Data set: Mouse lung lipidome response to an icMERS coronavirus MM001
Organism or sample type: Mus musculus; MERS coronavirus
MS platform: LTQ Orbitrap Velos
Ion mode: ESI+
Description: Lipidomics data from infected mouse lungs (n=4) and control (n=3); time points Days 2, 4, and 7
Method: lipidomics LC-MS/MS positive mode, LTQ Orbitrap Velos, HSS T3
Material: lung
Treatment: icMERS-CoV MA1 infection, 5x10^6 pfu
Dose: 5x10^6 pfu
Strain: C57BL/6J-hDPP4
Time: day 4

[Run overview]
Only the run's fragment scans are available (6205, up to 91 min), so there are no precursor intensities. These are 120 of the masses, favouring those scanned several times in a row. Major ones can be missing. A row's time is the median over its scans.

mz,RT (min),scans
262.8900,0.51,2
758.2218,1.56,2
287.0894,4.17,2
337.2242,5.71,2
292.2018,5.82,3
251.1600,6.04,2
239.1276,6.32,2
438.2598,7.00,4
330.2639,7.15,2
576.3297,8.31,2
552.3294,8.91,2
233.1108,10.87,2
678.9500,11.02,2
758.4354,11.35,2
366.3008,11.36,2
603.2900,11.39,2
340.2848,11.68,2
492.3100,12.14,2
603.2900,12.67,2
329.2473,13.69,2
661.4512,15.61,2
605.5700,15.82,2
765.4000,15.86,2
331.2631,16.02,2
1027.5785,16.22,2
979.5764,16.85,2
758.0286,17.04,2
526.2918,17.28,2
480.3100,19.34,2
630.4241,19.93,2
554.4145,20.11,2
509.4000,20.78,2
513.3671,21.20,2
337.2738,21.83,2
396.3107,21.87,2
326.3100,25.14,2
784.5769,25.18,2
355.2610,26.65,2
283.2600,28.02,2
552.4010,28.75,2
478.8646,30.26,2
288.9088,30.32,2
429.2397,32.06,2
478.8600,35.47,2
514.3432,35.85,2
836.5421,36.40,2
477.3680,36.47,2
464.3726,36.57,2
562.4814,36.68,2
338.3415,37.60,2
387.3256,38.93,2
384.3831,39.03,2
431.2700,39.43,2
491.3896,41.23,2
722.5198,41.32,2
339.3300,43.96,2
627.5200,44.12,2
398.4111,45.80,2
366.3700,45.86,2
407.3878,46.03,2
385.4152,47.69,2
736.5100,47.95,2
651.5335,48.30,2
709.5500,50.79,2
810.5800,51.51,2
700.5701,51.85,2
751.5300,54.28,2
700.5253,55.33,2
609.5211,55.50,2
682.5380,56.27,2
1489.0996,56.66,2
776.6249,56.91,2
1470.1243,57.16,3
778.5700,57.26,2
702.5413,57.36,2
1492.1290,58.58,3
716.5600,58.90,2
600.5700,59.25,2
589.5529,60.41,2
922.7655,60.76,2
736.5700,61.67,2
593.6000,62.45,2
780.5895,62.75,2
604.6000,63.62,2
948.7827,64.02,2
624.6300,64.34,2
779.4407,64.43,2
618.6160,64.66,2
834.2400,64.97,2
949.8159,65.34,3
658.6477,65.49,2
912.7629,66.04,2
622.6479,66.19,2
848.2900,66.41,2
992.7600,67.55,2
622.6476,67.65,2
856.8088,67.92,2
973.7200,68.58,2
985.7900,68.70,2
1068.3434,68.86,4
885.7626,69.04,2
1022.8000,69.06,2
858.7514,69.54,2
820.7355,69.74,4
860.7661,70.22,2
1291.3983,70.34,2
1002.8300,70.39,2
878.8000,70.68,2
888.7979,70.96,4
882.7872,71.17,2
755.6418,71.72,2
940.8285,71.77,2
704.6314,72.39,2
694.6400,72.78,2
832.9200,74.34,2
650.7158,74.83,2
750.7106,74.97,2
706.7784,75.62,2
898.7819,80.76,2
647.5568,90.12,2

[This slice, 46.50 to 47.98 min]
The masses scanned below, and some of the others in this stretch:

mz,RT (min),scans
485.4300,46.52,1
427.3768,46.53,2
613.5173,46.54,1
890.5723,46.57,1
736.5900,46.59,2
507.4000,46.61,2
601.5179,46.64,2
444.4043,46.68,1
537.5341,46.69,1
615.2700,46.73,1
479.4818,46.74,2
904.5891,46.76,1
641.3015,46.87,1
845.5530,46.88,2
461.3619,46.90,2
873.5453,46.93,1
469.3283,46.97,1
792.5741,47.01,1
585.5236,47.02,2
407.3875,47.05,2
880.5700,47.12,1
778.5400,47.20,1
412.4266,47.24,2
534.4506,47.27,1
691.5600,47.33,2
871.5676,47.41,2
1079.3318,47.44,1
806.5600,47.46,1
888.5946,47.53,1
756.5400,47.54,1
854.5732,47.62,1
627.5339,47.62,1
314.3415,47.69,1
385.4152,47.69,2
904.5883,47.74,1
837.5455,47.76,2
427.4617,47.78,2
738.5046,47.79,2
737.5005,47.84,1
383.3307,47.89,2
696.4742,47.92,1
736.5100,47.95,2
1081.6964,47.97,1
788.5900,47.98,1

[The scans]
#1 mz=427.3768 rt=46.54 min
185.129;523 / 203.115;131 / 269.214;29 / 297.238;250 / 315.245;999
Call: Composition C26H51O4+; not identified further. A better scan would help confirm this. Much of the strong signal is not assigned to this ion.

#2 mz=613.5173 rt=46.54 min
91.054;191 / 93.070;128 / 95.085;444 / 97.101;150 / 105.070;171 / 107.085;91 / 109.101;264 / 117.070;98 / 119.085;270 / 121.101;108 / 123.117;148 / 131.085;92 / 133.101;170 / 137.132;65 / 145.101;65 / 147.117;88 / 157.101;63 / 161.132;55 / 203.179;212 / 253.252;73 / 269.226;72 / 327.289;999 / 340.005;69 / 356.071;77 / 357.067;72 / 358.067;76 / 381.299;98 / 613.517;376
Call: Best ion formula, uncertain: C40H69O4+.
Peak assignments:
613.517: C40H69O4+ (precursor)
381.299: C23H41O4+
327.289: C20H39O3+
269.226: C20H29+
253.252: C17H33O+
203.179: C15H23+
161.132: C12H17+
157.101: C12H13+
147.117: C11H15+
145.101: C11H13+
137.132: C10H17+
133.101: C10H13+
131.085: C10H11+
123.117: C9H15+
121.101: C9H13+
119.085: C9H11+
117.070: C9H9+
109.101: C8H13+
107.085: C8H11+
105.070: C8H9+
97.101: C7H13+
95.085: C7H11+
93.070: C7H9+
91.054: C7H7+

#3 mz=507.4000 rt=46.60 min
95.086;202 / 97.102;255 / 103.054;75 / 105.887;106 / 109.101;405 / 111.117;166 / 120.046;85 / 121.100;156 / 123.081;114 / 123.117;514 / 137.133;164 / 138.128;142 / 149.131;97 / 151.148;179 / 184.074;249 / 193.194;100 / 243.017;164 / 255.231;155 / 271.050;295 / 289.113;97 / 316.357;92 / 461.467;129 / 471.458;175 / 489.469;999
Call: Low-mass fragments fit 151.148 C11H19+, 138.128 C9H16N+, 137.133 C10H17+, 123.117 C9H15+, 123.081 C8H11O+, 111.117 C8H15+, 109.101 C8H13+, 103.054 C8H7+, 97.102 C7H13+, 95.086 C7H11+.

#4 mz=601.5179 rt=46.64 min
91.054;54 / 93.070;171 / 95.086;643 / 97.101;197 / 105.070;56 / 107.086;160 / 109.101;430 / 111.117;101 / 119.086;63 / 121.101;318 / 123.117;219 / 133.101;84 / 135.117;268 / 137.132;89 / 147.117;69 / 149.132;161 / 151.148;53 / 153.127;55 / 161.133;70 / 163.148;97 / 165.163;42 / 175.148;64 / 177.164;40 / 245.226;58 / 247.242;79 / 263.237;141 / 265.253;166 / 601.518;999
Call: C39H69O4+; most likely C39H70O5 as [M+H-H2O]+. No structure assigned. Confidence 0.84.
Peak assignments:
601.518: C39H69O4+ (precursor)
265.253: C18H33O+
263.237: C18H31O+
247.242: C18H31+
245.226: C18H29+
177.164: C13H21+
175.148: C13H19+
165.163: C12H21+
163.148: C12H19+
161.133: C12H17+
153.127: C10H17O+
151.148: C11H19+
149.132: C11H17+
147.117: C11H15+
137.132: C10H17+
135.117: C10H15+
133.101: C10H13+
123.117: C9H15+
121.101: C9H13+
119.086: C9H11+
111.117: C8H15+
109.101: C8H13+
107.086: C8H11+
105.070: C8H9+
97.101: C7H13+
95.086: C7H11+
93.070: C7H9+
91.054: C7H7+

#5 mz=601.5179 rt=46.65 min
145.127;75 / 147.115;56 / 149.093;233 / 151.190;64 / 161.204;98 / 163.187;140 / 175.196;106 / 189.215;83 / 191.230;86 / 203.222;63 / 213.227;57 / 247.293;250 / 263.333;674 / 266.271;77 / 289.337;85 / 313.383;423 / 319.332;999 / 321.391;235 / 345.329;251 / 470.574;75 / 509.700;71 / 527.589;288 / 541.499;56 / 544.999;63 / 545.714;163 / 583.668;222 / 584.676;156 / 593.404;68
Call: Best ion formula, uncertain: C39H69O4+.

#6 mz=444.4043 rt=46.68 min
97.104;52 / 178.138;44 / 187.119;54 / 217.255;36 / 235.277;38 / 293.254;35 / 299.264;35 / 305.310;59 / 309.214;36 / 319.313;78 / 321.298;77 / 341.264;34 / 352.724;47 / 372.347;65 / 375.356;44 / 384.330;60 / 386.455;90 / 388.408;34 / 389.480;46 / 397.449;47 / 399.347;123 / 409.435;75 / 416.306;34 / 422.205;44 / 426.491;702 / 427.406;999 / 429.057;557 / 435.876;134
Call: Best ion formula, uncertain: C26H54NO4+.

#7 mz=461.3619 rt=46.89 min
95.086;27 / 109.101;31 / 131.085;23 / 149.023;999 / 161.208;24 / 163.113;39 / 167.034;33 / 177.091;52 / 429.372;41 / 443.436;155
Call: C29H49O4+; most likely C29H48O4 as [M+H]+. No structure assigned. Confidence 0.94. Class: Benzene and substituted derivatives.
Peak assignments:
177.091: C11H13O2+
149.023: C8H5O3+
Ranked candidates for C29H48O4 [M+H]+:
1-O-decyl 2-O-undecyl benzene-1,2-dicarboxylate, CCCCCCCCCCCOC(=O)c1ccccc1C(=O)OCCCCCCCCCC, p=0.25
CCCCCCCCCCCCCCOC(=O)c1ccccc1C(=O)OC(C(C)C)C(C)C, p=0.04
2-O-heptan-2-yl 1-O-tetradecyl benzene-1,2-dicarboxylate, CCCCCCCCCCCCCCOC(=O)c1ccccc1C(=O)OC(C)CCCCC, p=0.03
1-O-decyl 2-O-(9-methyldecyl) benzene-1,2-dicarboxylate, CCCCCCCCCCOC(=O)c1ccccc1C(=O)OCCCCCCCCC(C)C, p=0.03
none of these, p=0.65

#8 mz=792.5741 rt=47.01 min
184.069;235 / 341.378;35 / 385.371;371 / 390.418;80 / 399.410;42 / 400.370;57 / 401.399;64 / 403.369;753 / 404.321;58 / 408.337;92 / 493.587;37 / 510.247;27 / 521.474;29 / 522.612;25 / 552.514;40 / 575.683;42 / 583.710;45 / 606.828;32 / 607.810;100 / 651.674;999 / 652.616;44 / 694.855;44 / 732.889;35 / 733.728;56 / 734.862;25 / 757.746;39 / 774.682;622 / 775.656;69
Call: Best ion formula, uncertain: C42H83NO10P+.

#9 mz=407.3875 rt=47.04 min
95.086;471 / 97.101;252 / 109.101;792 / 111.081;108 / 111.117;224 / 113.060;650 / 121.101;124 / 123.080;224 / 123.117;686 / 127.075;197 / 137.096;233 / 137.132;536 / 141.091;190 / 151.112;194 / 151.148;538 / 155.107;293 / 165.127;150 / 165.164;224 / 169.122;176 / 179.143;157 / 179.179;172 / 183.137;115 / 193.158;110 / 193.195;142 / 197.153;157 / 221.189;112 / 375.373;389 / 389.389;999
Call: C27H51O2+; most likely C27H50O2 as [M+H]+. No structure assigned. Confidence 0.90.
Peak assignments:
221.189: C15H25O+
197.153: C12H21O2+
193.195: C14H25+
193.158: C13H21O+
183.137: C11H19O2+
179.179: C13H23+
179.143: C12H19O+
169.122: C10H17O2+
165.164: C12H21+
165.127: C11H17O+
155.107: C9H15O2+
151.148: C11H19+
151.112: C10H15O+
141.091: C8H13O2+
137.132: C10H17+
137.096: C9H13O+
127.075: C7H11O2+
123.117: C9H15+
123.080: C8H11O+
121.101: C9H13+
113.060: C6H9O2+
111.117: C8H15+
111.081: C7H11O+
109.101: C8H13+
97.101: C7H13+
95.086: C7H11+
Ranked candidates for C27H50O2 [M+H]+:
CCCCCCCCCCCCCCCCCCCCCCC1=CC(C)OC1=O (in silico), p=0.07
none of these, p=0.93

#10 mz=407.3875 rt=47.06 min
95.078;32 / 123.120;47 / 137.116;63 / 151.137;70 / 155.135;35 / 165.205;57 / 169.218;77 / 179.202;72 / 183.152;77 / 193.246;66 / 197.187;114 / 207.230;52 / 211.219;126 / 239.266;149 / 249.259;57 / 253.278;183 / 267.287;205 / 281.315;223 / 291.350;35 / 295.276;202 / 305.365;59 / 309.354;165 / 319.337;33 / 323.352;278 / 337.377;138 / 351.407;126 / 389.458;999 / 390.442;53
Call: Composition C27H51O2+; not identified further. A better scan would help confirm this. Much of the strong signal is not assigned to this ion.

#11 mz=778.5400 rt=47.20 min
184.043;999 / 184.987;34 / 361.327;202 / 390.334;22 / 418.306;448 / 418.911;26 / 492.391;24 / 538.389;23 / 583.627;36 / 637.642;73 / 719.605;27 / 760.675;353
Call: Tentatively the lipid PC 36:6 (C44H76NO8P, [M+H]+). A better scan would help confirm this. Confidence 0.58.
Peak assignments:
418.306: C22H45NO4P+

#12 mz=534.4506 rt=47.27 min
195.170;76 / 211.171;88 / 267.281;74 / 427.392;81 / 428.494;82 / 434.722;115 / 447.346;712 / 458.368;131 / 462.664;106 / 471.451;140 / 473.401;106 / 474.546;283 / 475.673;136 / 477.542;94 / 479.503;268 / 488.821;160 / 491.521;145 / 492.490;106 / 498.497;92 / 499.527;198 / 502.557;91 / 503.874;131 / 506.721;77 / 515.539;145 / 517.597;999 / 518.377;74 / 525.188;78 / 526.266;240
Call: Best ion formula, uncertain: C33H60NO4+.

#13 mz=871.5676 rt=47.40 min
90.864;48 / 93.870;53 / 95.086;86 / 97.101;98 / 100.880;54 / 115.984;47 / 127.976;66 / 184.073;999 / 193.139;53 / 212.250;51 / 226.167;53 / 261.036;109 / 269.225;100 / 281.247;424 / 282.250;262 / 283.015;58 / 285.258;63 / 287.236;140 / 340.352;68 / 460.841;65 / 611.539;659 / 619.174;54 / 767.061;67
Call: Low-mass fragments fit 97.101 C7H13+, 95.086 C7H11+.

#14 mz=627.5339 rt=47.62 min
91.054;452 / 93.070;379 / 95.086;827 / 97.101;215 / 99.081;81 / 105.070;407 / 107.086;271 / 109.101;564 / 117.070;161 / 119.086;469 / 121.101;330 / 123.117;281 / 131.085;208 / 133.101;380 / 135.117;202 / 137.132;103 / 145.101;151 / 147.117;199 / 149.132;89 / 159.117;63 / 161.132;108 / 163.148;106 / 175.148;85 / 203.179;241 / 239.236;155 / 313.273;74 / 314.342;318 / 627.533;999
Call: C41H71O4+; most likely C41H72O5 as [M+H-H2O]+. No structure assigned. Confidence 0.96. Class: Glycerolipids.
Peak assignments:
627.533: C41H71O4+ (precursor)
313.273: C19H37O3+
239.236: C16H31O+
203.179: C15H23+
175.148: C13H19+
163.148: C12H19+
161.132: C12H17+
159.117: C12H15+
149.132: C11H17+
147.117: C11H15+
145.101: C11H13+
137.132: C10H17+
135.117: C10H15+
133.101: C10H13+
131.085: C10H11+
123.117: C9H15+
121.101: C9H13+
119.086: C9H11+
117.070: C9H9+
109.101: C8H13+
107.086: C8H11+
105.070: C8H9+
99.081: C6H11O+
97.101: C7H13+
95.086: C7H11+
93.070: C7H9+
91.054: C7H7+

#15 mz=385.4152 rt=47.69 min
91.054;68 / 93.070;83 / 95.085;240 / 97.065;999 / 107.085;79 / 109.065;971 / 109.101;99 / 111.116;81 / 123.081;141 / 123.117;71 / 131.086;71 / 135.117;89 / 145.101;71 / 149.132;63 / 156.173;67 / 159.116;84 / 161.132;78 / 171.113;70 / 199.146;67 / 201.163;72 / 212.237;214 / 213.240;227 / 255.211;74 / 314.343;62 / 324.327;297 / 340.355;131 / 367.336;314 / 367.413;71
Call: Low-mass fragments fit 161.132 C12H17+, 149.132 C11H17+, 145.101 C11H13+, 135.117 C10H15+, 131.086 C10H11+, 123.117 C9H15+, 111.116 C8H15+, 109.101 C8H13+, 107.085 C8H11+, 95.085 C7H11+, 93.070 C7H9+, 91.054 C7H7+.

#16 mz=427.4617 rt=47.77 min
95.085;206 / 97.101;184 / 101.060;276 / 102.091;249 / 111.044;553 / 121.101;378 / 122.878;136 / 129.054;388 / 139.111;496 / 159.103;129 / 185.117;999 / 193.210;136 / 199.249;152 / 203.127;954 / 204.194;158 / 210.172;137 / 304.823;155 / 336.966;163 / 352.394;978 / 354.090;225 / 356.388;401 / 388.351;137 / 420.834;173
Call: Low-mass fragments fit 121.101 C9H13+, 97.101 C7H13+, 95.085 C7H11+.

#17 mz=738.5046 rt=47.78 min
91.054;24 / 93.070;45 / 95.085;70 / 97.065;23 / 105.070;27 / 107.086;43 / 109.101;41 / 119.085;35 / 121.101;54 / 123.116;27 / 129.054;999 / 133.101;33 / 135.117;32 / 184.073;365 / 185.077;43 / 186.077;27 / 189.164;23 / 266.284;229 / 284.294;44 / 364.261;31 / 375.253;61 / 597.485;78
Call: Composition C41H73NO8P+; not identified further. Confidence 0.99. Class: Glycerophospholipids.
Peak assignments:
375.253: C23H35O4+
284.294: C18H38NO+
266.284: C18H36N+
184.073: C5H15NO4P+
129.054: C6H9O3+
121.101: C9H13+
109.101: C8H13+
107.086: C8H11+
95.085: C7H11+
93.070: C7H9+

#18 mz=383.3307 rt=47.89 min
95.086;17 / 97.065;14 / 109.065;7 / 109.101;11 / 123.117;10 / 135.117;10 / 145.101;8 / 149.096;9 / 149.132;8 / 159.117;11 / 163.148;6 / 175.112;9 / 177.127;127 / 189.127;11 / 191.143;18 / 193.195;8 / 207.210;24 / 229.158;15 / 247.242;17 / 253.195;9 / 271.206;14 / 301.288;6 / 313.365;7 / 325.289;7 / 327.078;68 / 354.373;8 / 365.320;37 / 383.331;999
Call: [M+H]+ of C27H42O; best candidate, uncertain: CC(C)CCCC(C)C1CCC2C3=CC=C4CC(=O)CCC4(C)C3CCC21C. Confidence 0.66. Class: Steroids and steroid derivatives.
Peak assignments:
383.331: C27H43O+ (precursor)
365.320: C27H41+
325.289: C24H37+
301.288: C22H37+
271.206: C19H27O+
253.195: C19H25+
247.242: C18H31+
229.158: C16H21O+
207.210: C15H27+
193.195: C14H25+
191.143: C13H19O+
189.127: C13H17O+
177.127: C12H17O+
175.112: C12H15O+
163.148: C12H19+
159.117: C12H15+
149.132: C11H17+
149.096: C10H13O+
145.101: C11H13+
135.117: C10H15+
123.117: C9H15+
109.101: C8H13+
109.065: C7H9O+
97.065: C6H9O+
95.086: C7H11+
Ranked candidates for C27H42O [M+H]+:
CC(C)CCCC(C)C1CCC2C3=CC=C4CC(=O)CCC4(C)C3CCC21C, p=0.66
none of these, p=0.34

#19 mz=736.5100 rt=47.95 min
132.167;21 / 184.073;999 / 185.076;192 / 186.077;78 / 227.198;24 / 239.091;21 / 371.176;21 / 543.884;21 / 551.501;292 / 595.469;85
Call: Tentatively the lipid PC 30:1;O2 (C38H74NO10P, [M+H]+). Confidence 0.83.
Peak assignments:
595.469: C32H68O7P+
551.501: C35H67O4+
184.073: C5H15NO4P+

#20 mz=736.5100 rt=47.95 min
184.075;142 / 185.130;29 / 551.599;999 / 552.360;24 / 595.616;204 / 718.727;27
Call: Best ion formula, uncertain: C38H75NO10P+. A better scan would help confirm this. Much of the strong signal is not assigned to this ion.

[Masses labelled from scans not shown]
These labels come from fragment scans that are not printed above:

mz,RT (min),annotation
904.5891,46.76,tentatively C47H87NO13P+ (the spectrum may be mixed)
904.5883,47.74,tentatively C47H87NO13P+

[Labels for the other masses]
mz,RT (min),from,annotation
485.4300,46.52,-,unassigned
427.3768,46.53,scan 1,probably C26H51O4+ (the spectrum may be mixed)
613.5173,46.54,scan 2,tentatively C40H69O4+
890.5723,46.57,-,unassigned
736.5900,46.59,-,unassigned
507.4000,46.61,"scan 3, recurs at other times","unassigned (perhaps background, or a peak's tail)"
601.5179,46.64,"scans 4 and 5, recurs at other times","probably C39H70O5 [M+H-H2O]+ (perhaps background, or a peak's tail)"
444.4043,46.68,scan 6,tentatively C26H54NO4+
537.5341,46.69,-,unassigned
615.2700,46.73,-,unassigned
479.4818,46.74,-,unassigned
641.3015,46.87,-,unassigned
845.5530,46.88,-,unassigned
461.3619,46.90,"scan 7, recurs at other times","probably C29H48O4 [M+H]+ (perhaps background, or a peak's tail)"
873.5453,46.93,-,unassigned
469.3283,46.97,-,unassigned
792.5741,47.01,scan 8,tentatively C42H83NO10P+
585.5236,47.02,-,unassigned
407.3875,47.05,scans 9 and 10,probably C27H50O2 [M+H]+
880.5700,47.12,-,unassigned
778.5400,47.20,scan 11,"tentatively PC 36:6, C44H76NO8P [M+H]+"
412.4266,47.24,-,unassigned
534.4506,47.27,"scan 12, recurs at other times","tentatively C33H60NO4+ (perhaps background, or a peak's tail)"
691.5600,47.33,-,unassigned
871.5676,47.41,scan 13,unassigned
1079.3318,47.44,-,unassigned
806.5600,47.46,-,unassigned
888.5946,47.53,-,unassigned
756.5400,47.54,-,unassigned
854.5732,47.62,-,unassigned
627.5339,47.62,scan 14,probably C41H72O5 [M+H-H2O]+
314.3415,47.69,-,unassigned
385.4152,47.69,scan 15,unassigned
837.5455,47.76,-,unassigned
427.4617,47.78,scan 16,unassigned
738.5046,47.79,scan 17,C41H73NO8P+
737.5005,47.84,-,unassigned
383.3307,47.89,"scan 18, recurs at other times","tentatively CC(C)CCCC(C)C1CCC2C3=CC=C4CC(=O)CCC4(C)C3CCC21C, C27H42O [M+H]+ (perhaps background, or a peak's tail)"
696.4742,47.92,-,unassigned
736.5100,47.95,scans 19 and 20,"tentatively PC 30:1;O2, C38H74NO10P [M+H]+"
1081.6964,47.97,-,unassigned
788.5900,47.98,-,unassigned